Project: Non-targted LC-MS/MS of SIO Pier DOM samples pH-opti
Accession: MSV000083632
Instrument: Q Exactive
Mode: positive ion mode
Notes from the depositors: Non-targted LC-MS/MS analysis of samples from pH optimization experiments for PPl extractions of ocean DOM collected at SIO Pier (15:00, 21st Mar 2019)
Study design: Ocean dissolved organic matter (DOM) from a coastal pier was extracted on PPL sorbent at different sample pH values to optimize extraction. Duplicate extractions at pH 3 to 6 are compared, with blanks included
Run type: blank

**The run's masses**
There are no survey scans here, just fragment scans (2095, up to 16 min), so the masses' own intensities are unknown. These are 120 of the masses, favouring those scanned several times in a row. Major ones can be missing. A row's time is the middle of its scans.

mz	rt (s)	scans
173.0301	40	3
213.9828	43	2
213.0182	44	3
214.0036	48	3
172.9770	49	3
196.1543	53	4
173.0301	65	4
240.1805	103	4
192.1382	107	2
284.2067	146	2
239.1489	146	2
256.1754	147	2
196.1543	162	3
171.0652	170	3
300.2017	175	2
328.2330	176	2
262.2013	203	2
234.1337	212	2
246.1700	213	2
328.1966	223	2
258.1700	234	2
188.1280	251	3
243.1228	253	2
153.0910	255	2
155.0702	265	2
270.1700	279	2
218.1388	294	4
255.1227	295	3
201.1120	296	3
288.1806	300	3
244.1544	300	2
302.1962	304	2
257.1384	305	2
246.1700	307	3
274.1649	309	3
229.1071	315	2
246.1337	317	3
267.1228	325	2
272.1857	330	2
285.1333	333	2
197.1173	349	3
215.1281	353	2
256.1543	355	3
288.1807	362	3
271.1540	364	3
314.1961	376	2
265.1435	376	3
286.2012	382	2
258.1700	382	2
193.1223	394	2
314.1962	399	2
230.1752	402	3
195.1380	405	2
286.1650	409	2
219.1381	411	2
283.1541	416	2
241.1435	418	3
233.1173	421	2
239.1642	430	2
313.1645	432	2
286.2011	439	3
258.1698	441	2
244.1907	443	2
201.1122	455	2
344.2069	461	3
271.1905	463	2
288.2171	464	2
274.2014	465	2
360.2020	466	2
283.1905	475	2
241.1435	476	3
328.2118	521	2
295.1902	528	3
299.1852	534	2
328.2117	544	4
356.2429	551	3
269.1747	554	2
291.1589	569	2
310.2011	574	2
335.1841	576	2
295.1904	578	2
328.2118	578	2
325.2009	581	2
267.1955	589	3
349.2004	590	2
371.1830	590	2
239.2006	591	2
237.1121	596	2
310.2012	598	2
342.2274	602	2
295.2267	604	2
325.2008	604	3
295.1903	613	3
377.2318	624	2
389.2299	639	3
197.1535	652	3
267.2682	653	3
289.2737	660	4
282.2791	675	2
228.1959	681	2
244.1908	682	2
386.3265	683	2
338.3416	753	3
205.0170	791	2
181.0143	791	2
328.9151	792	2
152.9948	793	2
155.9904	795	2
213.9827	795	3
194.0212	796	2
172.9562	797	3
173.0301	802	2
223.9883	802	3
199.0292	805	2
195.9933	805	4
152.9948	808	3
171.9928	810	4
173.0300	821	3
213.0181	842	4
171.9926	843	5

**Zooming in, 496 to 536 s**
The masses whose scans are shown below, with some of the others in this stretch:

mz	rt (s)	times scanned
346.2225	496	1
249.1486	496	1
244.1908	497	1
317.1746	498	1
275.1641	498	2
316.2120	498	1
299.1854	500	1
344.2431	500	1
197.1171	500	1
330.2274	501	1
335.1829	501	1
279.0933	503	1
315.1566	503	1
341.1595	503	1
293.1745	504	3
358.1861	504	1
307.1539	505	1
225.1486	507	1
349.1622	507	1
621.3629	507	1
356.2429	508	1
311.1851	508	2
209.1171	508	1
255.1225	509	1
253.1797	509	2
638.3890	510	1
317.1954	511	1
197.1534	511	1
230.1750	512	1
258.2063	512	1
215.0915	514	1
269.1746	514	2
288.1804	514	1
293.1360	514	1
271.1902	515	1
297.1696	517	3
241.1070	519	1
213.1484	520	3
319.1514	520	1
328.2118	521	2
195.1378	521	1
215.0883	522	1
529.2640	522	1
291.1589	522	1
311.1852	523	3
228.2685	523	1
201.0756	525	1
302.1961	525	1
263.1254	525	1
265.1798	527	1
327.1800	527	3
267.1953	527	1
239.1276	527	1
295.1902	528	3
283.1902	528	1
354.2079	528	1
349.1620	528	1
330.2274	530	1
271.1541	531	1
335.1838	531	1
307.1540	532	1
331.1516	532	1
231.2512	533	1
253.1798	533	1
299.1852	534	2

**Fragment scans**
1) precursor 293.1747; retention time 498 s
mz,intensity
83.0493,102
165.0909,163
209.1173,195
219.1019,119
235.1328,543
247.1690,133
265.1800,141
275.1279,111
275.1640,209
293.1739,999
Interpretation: Composition C17H25O4+; not identified further. Estimated probability 0.98.
Fragment ions: m/z 83.0493 C5H7O+; m/z 165.0909 C10H13O2+; m/z 209.1173 C12H17O3+ loss of C5H8O; m/z 219.1019 C13H15O3+ loss of C4H10O; m/z 235.1328 C14H19O3+ loss of C3H6O; m/z 247.1690 C16H23O2+ loss of CH2O2; m/z 265.1800 C16H25O3+ loss of CO; m/z 275.1640 C17H23O3+ loss of H2O; m/z 293.1739 C17H25O4+ (precursor)

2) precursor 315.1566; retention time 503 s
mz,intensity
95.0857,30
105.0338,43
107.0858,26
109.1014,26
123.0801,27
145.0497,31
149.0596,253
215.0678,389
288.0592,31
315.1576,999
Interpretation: Ion formula probably C17H24NaO4+. Another ion of the same compound would help confirm this. Estimated probability 0.75.
Fragment ions: m/z 95.0857 C7H11+; m/z 105.0338 C7H5O+; m/z 107.0858 C8H11+; m/z 109.1014 C8H13+; m/z 145.0497 C6H9O4+; m/z 149.0596 C9H9O2+; m/z 215.0678 C11H12NaO3+; m/z 315.1576 C17H24NaO4+ (precursor)

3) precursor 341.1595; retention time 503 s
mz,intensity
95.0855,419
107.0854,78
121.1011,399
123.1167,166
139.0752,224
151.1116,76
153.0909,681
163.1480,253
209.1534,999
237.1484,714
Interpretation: Ion formula probably C17H25O7+. Estimated probability 0.58.
Fragment ions: m/z 95.0855 C7H11+; m/z 107.0854 C8H11+; m/z 121.1011 C9H13+; m/z 123.1167 C9H15+; m/z 139.0752 C8H11O2+; m/z 151.1116 C10H15O+; m/z 153.0909 C9H13O2+; m/z 163.1480 C12H19+; m/z 209.1534 C13H21O2+; m/z 237.1484 C14H21O3+

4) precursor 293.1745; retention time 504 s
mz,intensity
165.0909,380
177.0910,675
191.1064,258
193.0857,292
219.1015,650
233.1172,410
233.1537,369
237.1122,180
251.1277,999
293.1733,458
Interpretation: Composition C17H25O4+; not identified further. Estimated probability 0.99.
Fragment ions: m/z 165.0909 C10H13O2+; m/z 177.0910 C11H13O2+; m/z 191.1064 C12H15O2+; m/z 193.0857 C11H13O3+; m/z 219.1015 C13H15O3+ loss of C4H10O; m/z 233.1172 C14H17O3+ loss of C3H8O; m/z 233.1537 C15H21O2+ loss of C2H4O2; m/z 237.1122 C13H17O4+ loss of C4H8; m/z 251.1277 C14H19O4+ loss of C3H6; m/z 293.1733 C17H25O4+ (precursor)

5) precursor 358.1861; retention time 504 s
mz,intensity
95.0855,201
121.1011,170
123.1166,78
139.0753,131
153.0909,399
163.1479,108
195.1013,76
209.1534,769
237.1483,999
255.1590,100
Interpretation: Ion formula probably C17H28NO7+. Estimated probability 0.81.
Fragment ions: m/z 95.0855 C7H11+; m/z 121.1011 C9H13+; m/z 123.1166 C9H15+; m/z 139.0753 C8H11O2+; m/z 153.0909 C9H13O2+; m/z 163.1479 C12H19+; m/z 195.1013 C11H15O3+; m/z 209.1534 C13H21O2+; m/z 237.1483 C14H21O3+; m/z 255.1590 C14H23O4+

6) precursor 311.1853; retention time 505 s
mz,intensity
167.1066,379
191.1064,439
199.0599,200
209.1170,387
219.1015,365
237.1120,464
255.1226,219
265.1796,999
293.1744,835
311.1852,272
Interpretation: Composition C17H27O5+; not identified further. Estimated probability 0.94.
Fragment ions: m/z 167.1066 C10H15O2+; m/z 191.1064 C12H15O2+; m/z 199.0599 C9H11O5+; m/z 209.1170 C12H17O3+; m/z 237.1120 C13H17O4+ loss of C4H10O; m/z 255.1226 C13H19O5+ loss of C4H8; m/z 265.1796 C16H25O3+ loss of CH2O2; m/z 293.1744 C17H25O4+ loss of H2O; m/z 311.1852 C17H27O5+ (precursor)

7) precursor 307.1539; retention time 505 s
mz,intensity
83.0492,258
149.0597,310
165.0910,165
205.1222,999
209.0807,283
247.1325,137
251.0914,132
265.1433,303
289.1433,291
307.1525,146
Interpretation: Ion C17H23O5+, likely [M+H]+ of C17H22O5; structure open. Estimated probability 0.83.
Fragment ions: m/z 83.0492 C5H7O+; m/z 149.0597 C9H9O2+; m/z 165.0910 C10H13O2+; m/z 205.1222 C13H17O2+; m/z 209.0807 C11H13O4+ loss of C6H10O; m/z 247.1325 C15H19O3+ loss of C2H4O2; m/z 251.0914 C13H15O5+ loss of C4H8; m/z 265.1433 C15H21O4+ loss of C2H2O; m/z 289.1433 C17H21O4+ loss of H2O; m/z 307.1525 C17H23O5+ (precursor)

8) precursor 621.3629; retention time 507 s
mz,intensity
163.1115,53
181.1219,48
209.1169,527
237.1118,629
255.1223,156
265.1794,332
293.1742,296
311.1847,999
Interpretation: Composition C34H53O10+; not identified further. Estimated probability 0.92.
Fragment ions: m/z 163.1115 C11H15O+; m/z 181.1219 C11H17O2+; m/z 209.1169 C12H17O3+; m/z 237.1118 C13H17O4+; m/z 255.1223 C13H19O5+; m/z 265.1794 C16H25O3+; m/z 293.1742 C17H25O4+; m/z 311.1847 C17H27O5+

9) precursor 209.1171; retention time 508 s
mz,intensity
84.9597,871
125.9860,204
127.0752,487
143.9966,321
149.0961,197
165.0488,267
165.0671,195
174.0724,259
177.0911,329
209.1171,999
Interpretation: Composition C12H17O3+; not identified further.

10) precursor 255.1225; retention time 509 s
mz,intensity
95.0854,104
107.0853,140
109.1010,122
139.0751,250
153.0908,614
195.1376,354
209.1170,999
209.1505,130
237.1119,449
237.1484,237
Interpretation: Composition C13H19O5+; not identified further. Estimated probability 0.96.
Fragment ions: m/z 95.0854 C7H11+; m/z 107.0853 C8H11+; m/z 109.1010 C8H13+; m/z 139.0751 C8H11O2+; m/z 153.0908 C9H13O2+; m/z 209.1170 C12H17O3+ loss of CH2O2; m/z 237.1119 C13H17O4+ loss of H2O

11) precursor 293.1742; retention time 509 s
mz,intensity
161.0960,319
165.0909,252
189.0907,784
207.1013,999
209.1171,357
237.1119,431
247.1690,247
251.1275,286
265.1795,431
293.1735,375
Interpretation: Composition C17H25O4+; not identified further. Estimated probability 0.96.
Fragment ions: m/z 161.0960 C11H13O+; m/z 165.0909 C10H13O2+; m/z 189.0907 C12H13O2+; m/z 207.1013 C12H15O3+ loss of C5H10O; m/z 209.1171 C12H17O3+ loss of C5H8O; m/z 237.1119 C13H17O4+ loss of C4H8; m/z 247.1690 C16H23O2+ loss of CH2O2; m/z 251.1275 C14H19O4+ loss of C3H6; m/z 265.1795 C16H25O3+ loss of CO; m/z 293.1735 C17H25O4+ (precursor)

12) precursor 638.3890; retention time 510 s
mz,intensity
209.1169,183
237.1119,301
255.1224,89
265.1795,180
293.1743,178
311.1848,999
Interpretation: Ion formula probably C34H56NO10+. Another ion of the same compound would help confirm this. Estimated probability 0.80.
Fragment ions: m/z 209.1169 C12H17O3+; m/z 237.1119 C13H17O4+; m/z 255.1224 C13H19O5+; m/z 265.1795 C16H25O3+; m/z 293.1743 C17H25O4+; m/z 311.1848 C17H27O5+

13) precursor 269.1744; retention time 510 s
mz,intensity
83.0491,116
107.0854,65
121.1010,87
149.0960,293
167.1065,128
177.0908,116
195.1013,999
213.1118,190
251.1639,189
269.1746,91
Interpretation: Composition C15H25O4+; not identified further. Estimated probability 1.00.
Fragment ions: m/z 83.0491 C5H7O+; m/z 107.0854 C8H11+; m/z 121.1010 C9H13+; m/z 149.0960 C10H13O+; m/z 167.1065 C10H15O2+; m/z 195.1013 C11H15O3+ loss of C4H10O; m/z 213.1118 C11H17O4+ loss of C4H8; m/z 251.1639 C15H23O3+ loss of H2O; m/z 269.1746 C15H25O4+ (precursor)

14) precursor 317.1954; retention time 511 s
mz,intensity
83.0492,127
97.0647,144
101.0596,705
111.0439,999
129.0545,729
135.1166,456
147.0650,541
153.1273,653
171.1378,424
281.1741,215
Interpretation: Ion C16H29O6+, likely [M+H]+ of C16H28O6; structure open. Estimated probability 0.96.
Fragment ions: m/z 83.0492 C5H7O+; m/z 97.0647 C6H9O+; m/z 101.0596 C5H9O2+; m/z 111.0439 C6H7O2+; m/z 129.0545 C6H9O3+; m/z 135.1166 C10H15+; m/z 147.0650 C6H11O4+; m/z 153.1273 C10H17O+; m/z 171.1378 C10H19O2+; m/z 281.1741 C16H25O4+ loss of 2 H2O

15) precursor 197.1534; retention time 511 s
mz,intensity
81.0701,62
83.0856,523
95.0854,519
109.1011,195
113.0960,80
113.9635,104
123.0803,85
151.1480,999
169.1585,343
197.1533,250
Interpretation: Composition C12H21O2+; not identified further. Estimated probability 0.99.
Fragment ions: m/z 81.0701 C6H9+; m/z 83.0856 C6H11+; m/z 95.0854 C7H11+; m/z 109.1011 C8H13+ loss of C4H8O2; m/z 113.0960 C7H13O+ loss of C5H8O; m/z 151.1480 C11H19+ loss of CH2O2; m/z 169.1585 C11H21O+ loss of CO; m/z 197.1533 C12H21O2+ (precursor)

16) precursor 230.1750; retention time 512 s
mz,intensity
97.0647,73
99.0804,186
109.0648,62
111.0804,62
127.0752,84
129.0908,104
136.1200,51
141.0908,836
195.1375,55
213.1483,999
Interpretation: Ion C12H24NO3+, likely [M+NH4]+ of C12H20O3; structure open. Estimated probability 0.94.
Fragment ions: m/z 97.0647 C6H9O+; m/z 99.0804 C6H11O+; m/z 109.0648 C7H9O+; m/z 111.0804 C7H11O+; m/z 127.0752 C7H11O2+; m/z 129.0908 C7H13O2+; m/z 141.0908 C8H13O2+ loss of C4H11NO; m/z 195.1375 C12H19O2+ loss of H2O + NH3; m/z 213.1483 C12H21O3+ loss of NH3

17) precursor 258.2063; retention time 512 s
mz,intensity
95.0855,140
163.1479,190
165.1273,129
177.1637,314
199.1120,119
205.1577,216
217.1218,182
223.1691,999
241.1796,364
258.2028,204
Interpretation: Ion C14H28NO3+, likely [M+NH4]+ of C14H24O3; structure open. Estimated probability 0.93.
Fragment ions: m/z 95.0855 C7H11+; m/z 163.1479 C12H19+; m/z 165.1273 C11H17O+; m/z 177.1637 C13H21+; m/z 205.1577 C14H21O+ loss of 2 H2O + NH3; m/z 223.1691 C14H23O2+ loss of H2O + NH3; m/z 241.1796 C14H25O3+ loss of NH3

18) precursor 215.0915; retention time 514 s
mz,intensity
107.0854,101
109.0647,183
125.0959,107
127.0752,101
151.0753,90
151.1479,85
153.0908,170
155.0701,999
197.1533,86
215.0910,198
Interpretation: Composition C10H15O5+; not identified further. Estimated probability 1.00.
Fragment ions: m/z 107.0854 C8H11+; m/z 109.0647 C7H9O+; m/z 125.0959 C8H13O+ loss of C2H2O4; m/z 127.0752 C7H11O2+ loss of C3H4O3; m/z 151.0753 C9H11O2+ loss of CH2O2 + H2O; m/z 153.0908 C9H13O2+ loss of CH2O3; m/z 155.0701 C8H11O3+ loss of C2H4O2; m/z 215.0910 C10H15O5+ (precursor)

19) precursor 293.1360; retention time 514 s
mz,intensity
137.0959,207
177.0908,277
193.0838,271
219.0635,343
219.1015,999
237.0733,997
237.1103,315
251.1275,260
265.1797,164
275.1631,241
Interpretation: Composition C14H22NaO5+; not identified further. Another ion of the same compound would help confirm this. Estimated probability 0.94.
Fragment ions: m/z 137.0959 C9H13O+; m/z 177.0908 C11H13O2+; m/z 193.0838 C9H14NaO3+; m/z 219.0635 C10H12NaO4+ loss of C4H10O; m/z 219.1015 C13H15O3+; m/z 237.0733 C10H14NaO5+ loss of C4H8; m/z 237.1103 C11H18NaO4+ loss of C3H4O; m/z 251.1275 C14H19O4+

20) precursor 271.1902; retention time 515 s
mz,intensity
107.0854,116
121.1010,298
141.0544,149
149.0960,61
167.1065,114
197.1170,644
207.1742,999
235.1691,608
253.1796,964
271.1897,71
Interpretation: Ion C15H27O4+, likely [M+H]+ of C15H26O4; structure open. Estimated probability 0.97.
Fragment ions: m/z 107.0854 C8H11+; m/z 121.1010 C9H13+; m/z 141.0544 C7H9O3+; m/z 149.0960 C10H13O+; m/z 167.1065 C10H15O2+; m/z 197.1170 C11H17O3+ loss of C4H10O; m/z 207.1742 C14H23O+ loss of CH2O2 + H2O; m/z 235.1691 C15H23O2+ loss of 2 H2O; m/z 253.1796 C15H25O3+ loss of H2O; m/z 271.1897 C15H27O4+ (precursor)

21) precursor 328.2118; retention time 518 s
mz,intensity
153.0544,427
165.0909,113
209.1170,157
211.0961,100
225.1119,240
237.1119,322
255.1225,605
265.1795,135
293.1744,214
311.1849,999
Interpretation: Ion C17H30NO5+, likely [M+NH4]+ of C17H26O5; structure open. Estimated probability 0.97.
Fragment ions: m/z 153.0544 C8H9O3+; m/z 165.0909 C10H13O2+; m/z 209.1170 C12H17O3+; m/z 211.0961 C11H15O4+; m/z 225.1119 C12H17O4+; m/z 255.1225 C13H19O5+ loss of C4H11N; m/z 265.1795 C16H25O3+ loss of CH5NO2; m/z 293.1744 C17H25O4+ loss of H2O + NH3; m/z 311.1849 C17H27O5+ loss of NH3

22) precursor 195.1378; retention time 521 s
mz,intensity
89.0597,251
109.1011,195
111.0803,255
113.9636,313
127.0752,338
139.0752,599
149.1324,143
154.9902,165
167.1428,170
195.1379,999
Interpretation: Composition C12H19O2+; not identified further. Estimated probability 1.00.
Fragment ions: m/z 109.1011 C8H13+ loss of C4H6O2; m/z 111.0803 C7H11O+ loss of C5H8O; m/z 127.0752 C7H11O2+ loss of C5H8; m/z 139.0752 C8H11O2+ loss of C4H8; m/z 149.1324 C11H17+ loss of CH2O2; m/z 167.1428 C11H19O+ loss of CO; m/z 195.1379 C12H19O2+ (precursor)

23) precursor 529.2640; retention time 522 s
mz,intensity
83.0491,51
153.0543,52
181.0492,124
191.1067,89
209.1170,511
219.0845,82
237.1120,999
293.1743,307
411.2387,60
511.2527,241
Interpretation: Ion formula probably C26H41O11+. Estimated probability 0.86.
Fragment ions: m/z 83.0491 C5H7O+; m/z 153.0543 C8H9O3+; m/z 181.0492 C9H9O4+; m/z 191.1067 C12H15O2+; m/z 209.1170 C12H17O3+; m/z 237.1120 C13H17O4+; m/z 293.1743 C17H25O4+; m/z 511.2527 C26H39O10+ loss of H2O

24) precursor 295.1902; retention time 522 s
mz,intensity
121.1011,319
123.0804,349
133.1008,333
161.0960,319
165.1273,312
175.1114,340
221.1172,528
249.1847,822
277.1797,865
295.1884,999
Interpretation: Ion C17H27O4+, likely [M+H]+ of C17H26O4; structure open. Estimated probability 0.71.
Fragment ions: m/z 121.1011 C9H13+; m/z 133.1008 C10H13+; m/z 161.0960 C11H13O+; m/z 165.1273 C11H17O+; m/z 175.1114 C12H15O+; m/z 221.1172 C13H17O3+ loss of C4H10O; m/z 249.1847 C16H25O2+ loss of CH2O2; m/z 277.1797 C17H25O3+ loss of H2O; m/z 295.1884 C17H27O4+ (precursor)

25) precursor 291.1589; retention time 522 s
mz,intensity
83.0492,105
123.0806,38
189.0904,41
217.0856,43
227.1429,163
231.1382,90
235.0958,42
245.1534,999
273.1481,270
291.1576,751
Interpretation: Composition C17H23O4+; not identified further. Estimated probability 0.99.
Fragment ions: m/z 83.0492 C5H7O+; m/z 189.0904 C12H13O2+; m/z 217.0856 C13H13O3+ loss of C4H10O; m/z 227.1429 C16H19O+ loss of CH2O2 + H2O; m/z 231.1382 C15H19O2+ loss of C2H4O2; m/z 235.0958 C13H15O4+ loss of C4H8; m/z 245.1534 C16H21O2+ loss of CH2O2; m/z 273.1481 C17H21O3+ loss of H2O; m/z 291.1576 C17H23O4+ (precursor)

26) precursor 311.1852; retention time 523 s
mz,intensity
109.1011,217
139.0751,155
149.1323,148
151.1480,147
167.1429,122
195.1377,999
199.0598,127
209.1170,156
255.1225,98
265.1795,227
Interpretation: Composition C17H27O5+; not identified further. Estimated probability 0.98.
Fragment ions: m/z 109.1011 C8H13+; m/z 139.0751 C8H11O2+; m/z 149.1323 C11H17+; m/z 151.1480 C11H19+; m/z 167.1429 C11H19O+; m/z 195.1377 C12H19O2+; m/z 199.0598 C9H11O5+; m/z 209.1170 C12H17O3+; m/z 255.1225 C13H19O5+ loss of C4H8; m/z 265.1795 C16H25O3+ loss of CH2O2

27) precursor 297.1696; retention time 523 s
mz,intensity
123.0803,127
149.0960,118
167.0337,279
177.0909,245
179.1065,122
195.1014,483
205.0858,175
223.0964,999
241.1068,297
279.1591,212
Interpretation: Composition C16H25O5+; not identified further. Estimated probability 1.00.
Fragment ions: m/z 149.0960 C10H13O+; m/z 167.0337 C8H7O4+; m/z 177.0909 C11H13O2+; m/z 179.1065 C11H15O2+; m/z 195.1014 C11H15O3+; m/z 223.0964 C12H15O4+ loss of C4H10O; m/z 241.1068 C12H17O5+ loss of C4H8; m/z 279.1591 C16H23O4+ loss of H2O

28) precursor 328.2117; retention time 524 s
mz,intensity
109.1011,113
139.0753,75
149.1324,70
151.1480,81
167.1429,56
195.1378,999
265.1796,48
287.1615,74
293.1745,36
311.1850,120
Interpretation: Ion C17H30NO5+, likely [M+NH4]+ of C17H26O5; structure open. Estimated probability 0.98.
Fragment ions: m/z 109.1011 C8H13+; m/z 139.0753 C8H11O2+; m/z 149.1324 C11H17+; m/z 151.1480 C11H19+; m/z 167.1429 C11H19O+; m/z 195.1378 C12H19O2+; m/z 265.1796 C16H25O3+ loss of CH5NO2; m/z 311.1850 C17H27O5+ loss of NH3

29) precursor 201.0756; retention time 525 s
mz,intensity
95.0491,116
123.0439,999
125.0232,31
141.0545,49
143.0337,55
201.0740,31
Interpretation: Composition C9H13O5+; not identified further. Estimated probability 0.99.
Fragment ions: m/z 95.0491 C6H7O+; m/z 123.0439 C7H7O2+ loss of C2H6O3; m/z 141.0545 C7H9O3+ loss of C2H4O2; m/z 143.0337 C6H7O4+ loss of C3H6O; m/z 201.0740 C9H13O5+ (precursor)

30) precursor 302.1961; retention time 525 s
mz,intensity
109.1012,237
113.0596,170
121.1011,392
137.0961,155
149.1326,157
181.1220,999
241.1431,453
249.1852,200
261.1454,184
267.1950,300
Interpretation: Ion C15H28NO5+, likely [M+NH4]+ of C15H24O5; structure open. Estimated probability 0.92.
Possible structures for C15H24O5 [M+NH4]+ (probability): CC1CCC2C(C)CCC3C(C)C(=O)OC(O1)C23OO, p=8%; Dihydroartemisinin, CC1CCC2C(C)C(O)OC3OC4(C)CCC1C32OO4, p=3%; none of these, p=89%
Fragment ions: m/z 109.1012 C8H13+; m/z 113.0596 C6H9O2+; m/z 121.1011 C9H13+; m/z 137.0961 C9H13O+; m/z 149.1326 C11H17+; m/z 181.1220 C11H17O2+; m/z 241.1431 C13H21O4+ loss of C2H7NO

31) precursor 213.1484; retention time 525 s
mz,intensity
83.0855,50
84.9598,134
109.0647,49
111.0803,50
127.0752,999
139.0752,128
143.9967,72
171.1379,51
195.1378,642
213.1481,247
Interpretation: Composition C12H21O3+; not identified further. Estimated probability 1.00.
Fragment ions: m/z 83.0855 C6H11+; m/z 109.0647 C7H9O+; m/z 111.0803 C7H11O+; m/z 127.0752 C7H11O2+ loss of C5H10O; m/z 139.0752 C8H11O2+ loss of C4H10O; m/z 171.1379 C10H19O2+ loss of C2H2O; m/z 195.1378 C12H19O2+ loss of H2O; m/z 213.1481 C12H21O3+ (precursor)

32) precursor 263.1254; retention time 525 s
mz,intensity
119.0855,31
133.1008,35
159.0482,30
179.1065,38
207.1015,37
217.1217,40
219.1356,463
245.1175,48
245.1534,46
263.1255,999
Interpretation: Composition C13H20NaO4+; not identified further. Another ion of the same compound would help confirm this. Estimated probability 0.98.
Fragment ions: m/z 119.0855 C9H11+; m/z 133.1008 C10H13+; m/z 179.1065 C11H15O2+ loss of C2H5NaO2; m/z 207.1015 C12H15O3+; m/z 219.1356 C12H20NaO2+ loss of CO2; m/z 263.1255 C13H20NaO4+ (precursor)

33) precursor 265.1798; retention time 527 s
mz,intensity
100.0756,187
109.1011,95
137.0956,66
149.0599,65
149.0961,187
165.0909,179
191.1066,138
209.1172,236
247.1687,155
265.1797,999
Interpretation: Composition C16H25O3+; not identified further. Estimated probability 0.99.
Fragment ions: m/z 109.1011 C8H13+; m/z 137.0956 C9H13O+; m/z 149.0599 C9H9O2+; m/z 149.0961 C10H13O+; m/z 165.0909 C10H13O2+; m/z 191.1066 C12H15O2+ loss of C4H10O; m/z 209.1172 C12H17O3+ loss of C4H8; m/z 247.1687 C16H23O2+ loss of H2O; m/z 265.1797 C16H25O3+ (precursor)

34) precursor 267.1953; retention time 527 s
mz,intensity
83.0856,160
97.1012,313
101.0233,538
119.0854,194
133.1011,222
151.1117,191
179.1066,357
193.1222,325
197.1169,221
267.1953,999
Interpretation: Composition C16H27O3+; not identified further. Estimated probability 1.00.
Fragment ions: m/z 83.0856 C6H11+; m/z 97.1012 C7H13+; m/z 101.0233 C4H5O3+; m/z 119.0854 C9H11+; m/z 133.1011 C10H13+; m/z 151.1117 C10H15O+; m/z 179.1066 C11H15O2+ loss of C5H12O; m/z 193.1222 C12H17O2+ loss of C4H10O; m/z 197.1169 C11H17O3+ loss of C5H10; m/z 267.1953 C16H27O3+ (precursor)

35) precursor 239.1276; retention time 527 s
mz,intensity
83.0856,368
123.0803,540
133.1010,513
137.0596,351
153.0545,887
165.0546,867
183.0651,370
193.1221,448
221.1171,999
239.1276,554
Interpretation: Composition C13H19O4+; not identified further. Estimated probability 0.99.
Fragment ions: m/z 83.0856 C6H11+; m/z 133.1010 C10H13+; m/z 137.0596 C8H9O2+; m/z 153.0545 C8H9O3+ loss of C5H10O; m/z 165.0546 C9H9O3+ loss of C4H10O; m/z 183.0651 C9H11O4+ loss of C4H8; m/z 193.1221 C12H17O2+ loss of CH2O2; m/z 221.1171 C13H17O3+ loss of H2O; m/z 239.1276 C13H19O4+ (precursor)

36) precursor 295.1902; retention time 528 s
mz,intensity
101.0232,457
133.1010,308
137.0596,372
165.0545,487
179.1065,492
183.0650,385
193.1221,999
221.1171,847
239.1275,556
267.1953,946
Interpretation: Composition C17H27O4+; not identified further. Estimated probability 0.99.
Fragment ions: m/z 101.0232 C4H5O3+; m/z 133.1010 C10H13+; m/z 137.0596 C8H9O2+; m/z 165.0545 C9H9O3+; m/z 179.1065 C11H15O2+; m/z 183.0650 C9H11O4+; m/z 193.1221 C12H17O2+; m/z 221.1171 C13H17O3+ loss of C4H10O; m/z 239.1275 C13H19O4+ loss of C4H8; m/z 267.1953 C16H27O3+ loss of CO

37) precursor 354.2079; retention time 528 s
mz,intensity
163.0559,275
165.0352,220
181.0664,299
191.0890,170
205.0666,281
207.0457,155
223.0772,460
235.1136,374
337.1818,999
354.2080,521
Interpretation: Precursor loses NH3 to 337.1818.

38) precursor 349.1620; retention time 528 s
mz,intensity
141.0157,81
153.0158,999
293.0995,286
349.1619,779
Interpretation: Ion C17H26NaO6+, likely [M+Na]+ of C17H26O6; structure open. Estimated probability 0.83.
Fragment ions: m/z 141.0157 C4H6NaO4+; m/z 153.0158 C5H6NaO4+; m/z 293.0995 C13H18NaO6+ loss of C4H8; m/z 349.1619 C17H26NaO6+ (precursor)

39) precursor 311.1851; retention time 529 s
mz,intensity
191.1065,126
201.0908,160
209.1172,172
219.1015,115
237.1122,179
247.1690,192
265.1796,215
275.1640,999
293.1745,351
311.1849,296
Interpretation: Composition C17H27O5+; not identified further. Estimated probability 0.99.
Fragment ions: m/z 191.1065 C12H15O2+; m/z 209.1172 C12H17O3+; m/z 237.1122 C13H17O4+ loss of C4H10O; m/z 247.1690 C16H23O2+ loss of CH2O2 + H2O; m/z 265.1796 C16H25O3+ loss of CH2O2; m/z 275.1640 C17H23O3+ loss of 2 H2O; m/z 293.1745 C17H25O4+ loss of H2O; m/z 311.1849 C17H27O5+ (precursor)

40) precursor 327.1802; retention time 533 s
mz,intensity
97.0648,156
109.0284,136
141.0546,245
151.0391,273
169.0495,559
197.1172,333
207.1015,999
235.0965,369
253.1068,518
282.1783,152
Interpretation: Ion C17H27O6+, likely [M+H]+ of C17H26O6; structure open. Estimated probability 0.83.
Fragment ions: m/z 97.0648 C6H9O+; m/z 109.0284 C6H5O2+; m/z 141.0546 C7H9O3+; m/z 151.0391 C8H7O3+; m/z 169.0495 C8H9O4+; m/z 197.1172 C11H17O3+; m/z 207.1015 C12H15O3+; m/z 253.1068 C13H17O5+ loss of C4H10O

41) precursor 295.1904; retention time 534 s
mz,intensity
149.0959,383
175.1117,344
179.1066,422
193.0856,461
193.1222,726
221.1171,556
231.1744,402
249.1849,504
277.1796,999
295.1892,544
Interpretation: Composition C17H27O4+; not identified further. Estimated probability 1.00.
Fragment ions: m/z 149.0959 C10H13O+; m/z 175.1117 C12H15O+; m/z 179.1066 C11H15O2+; m/z 193.0856 C11H13O3+; m/z 193.1222 C12H17O2+; m/z 221.1171 C13H17O3+ loss of C4H10O; m/z 231.1744 C16H23O+ loss of CH2O2 + H2O; m/z 249.1849 C16H25O2+ loss of CH2O2; m/z 277.1796 C17H25O3+ loss of H2O; m/z 295.1892 C17H27O4+ (precursor)

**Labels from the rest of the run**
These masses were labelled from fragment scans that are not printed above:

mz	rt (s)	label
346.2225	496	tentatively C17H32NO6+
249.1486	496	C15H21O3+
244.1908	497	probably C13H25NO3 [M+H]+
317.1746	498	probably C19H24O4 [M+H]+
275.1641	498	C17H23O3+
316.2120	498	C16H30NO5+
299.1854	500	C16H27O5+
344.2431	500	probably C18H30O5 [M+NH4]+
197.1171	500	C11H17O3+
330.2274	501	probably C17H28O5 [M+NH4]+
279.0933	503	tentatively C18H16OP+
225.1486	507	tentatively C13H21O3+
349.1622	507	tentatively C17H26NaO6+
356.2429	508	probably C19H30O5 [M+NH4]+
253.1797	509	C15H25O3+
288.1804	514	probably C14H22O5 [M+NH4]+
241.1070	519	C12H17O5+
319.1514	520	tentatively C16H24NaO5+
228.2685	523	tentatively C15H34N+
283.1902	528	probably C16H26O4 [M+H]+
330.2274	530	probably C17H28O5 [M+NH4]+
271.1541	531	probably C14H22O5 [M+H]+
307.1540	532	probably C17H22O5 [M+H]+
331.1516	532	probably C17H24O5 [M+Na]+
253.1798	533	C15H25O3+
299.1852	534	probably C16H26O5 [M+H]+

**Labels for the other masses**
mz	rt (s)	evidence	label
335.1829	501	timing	probably [M+Na]+ of the molecule that gives 330.2274 (C17H28O5)
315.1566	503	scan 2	tentatively C17H24NaO4+
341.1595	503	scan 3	tentatively C17H25O7+
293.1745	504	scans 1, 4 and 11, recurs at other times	C17H25O4+ (perhaps background, or a peak's tail)
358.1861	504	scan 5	tentatively C17H28NO7+
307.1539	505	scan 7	probably C17H22O5 [M+H]+
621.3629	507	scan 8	C34H53O10+
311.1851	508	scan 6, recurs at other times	C17H27O5+ (perhaps background, or a peak's tail)
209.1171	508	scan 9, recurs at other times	probably C12H17O3+ (perhaps background, or a peak's tail)
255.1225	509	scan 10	C13H19O5+
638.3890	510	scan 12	tentatively C34H56NO10+
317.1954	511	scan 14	probably C16H28O6 [M+H]+
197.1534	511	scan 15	C12H21O2+
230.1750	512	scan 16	probably C12H20O3 [M+NH4]+
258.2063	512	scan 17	probably C14H24O3 [M+NH4]+
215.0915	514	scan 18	C10H15O5+
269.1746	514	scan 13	C15H25O4+
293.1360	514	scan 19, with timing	probably [M+Na]+ of the molecule that gives 288.1804 (C14H22O5)
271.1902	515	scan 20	probably C15H26O4 [M+H]+
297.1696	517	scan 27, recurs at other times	C16H25O5+ (perhaps background, or a peak's tail)
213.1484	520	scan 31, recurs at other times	C12H21O3+ (perhaps background, or a peak's tail)
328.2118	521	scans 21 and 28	probably C17H26O5 [M+NH4]+
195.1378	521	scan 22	C12H19O2+
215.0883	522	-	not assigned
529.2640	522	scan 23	tentatively C26H41O11+
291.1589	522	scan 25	C17H23O4+
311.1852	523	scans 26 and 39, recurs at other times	C17H27O5+ (perhaps background, or a peak's tail)
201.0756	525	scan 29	C9H13O5+
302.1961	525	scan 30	probably C15H24O5 [M+NH4]+
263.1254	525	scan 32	probably C13H20NaO4+
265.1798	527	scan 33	C16H25O3+
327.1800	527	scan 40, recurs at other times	probably C17H26O6 [M+H]+ (perhaps background, or a peak's tail)
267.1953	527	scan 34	C16H27O3+
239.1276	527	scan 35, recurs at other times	C13H19O4+ (perhaps background, or a peak's tail)
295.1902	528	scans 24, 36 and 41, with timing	probably [M+H-H2O]+ of the molecule that gives 330.2274 (C17H28O5)
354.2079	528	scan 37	not assigned
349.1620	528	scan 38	probably C17H26O6 [M+Na]+
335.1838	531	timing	probably [M+Na]+ of the molecule that gives 330.2274 (C17H28O5)
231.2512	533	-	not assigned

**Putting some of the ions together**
- At 501 s, 2 masses probably come from one molecule, C17H28O5: 330.2274 [M+NH4]+ and 335.1829 [M+Na]+.
- At 514 s, 2 masses probably come from one molecule, C14H22O5: 288.1804 [M+NH4]+ and 293.1360 [M+Na]+.
- At 530 s, 3 masses probably come from one molecule, C17H28O5: 330.2274 [M+NH4]+, 335.1838 [M+Na]+ and 295.1902 [M+H-H2O]+.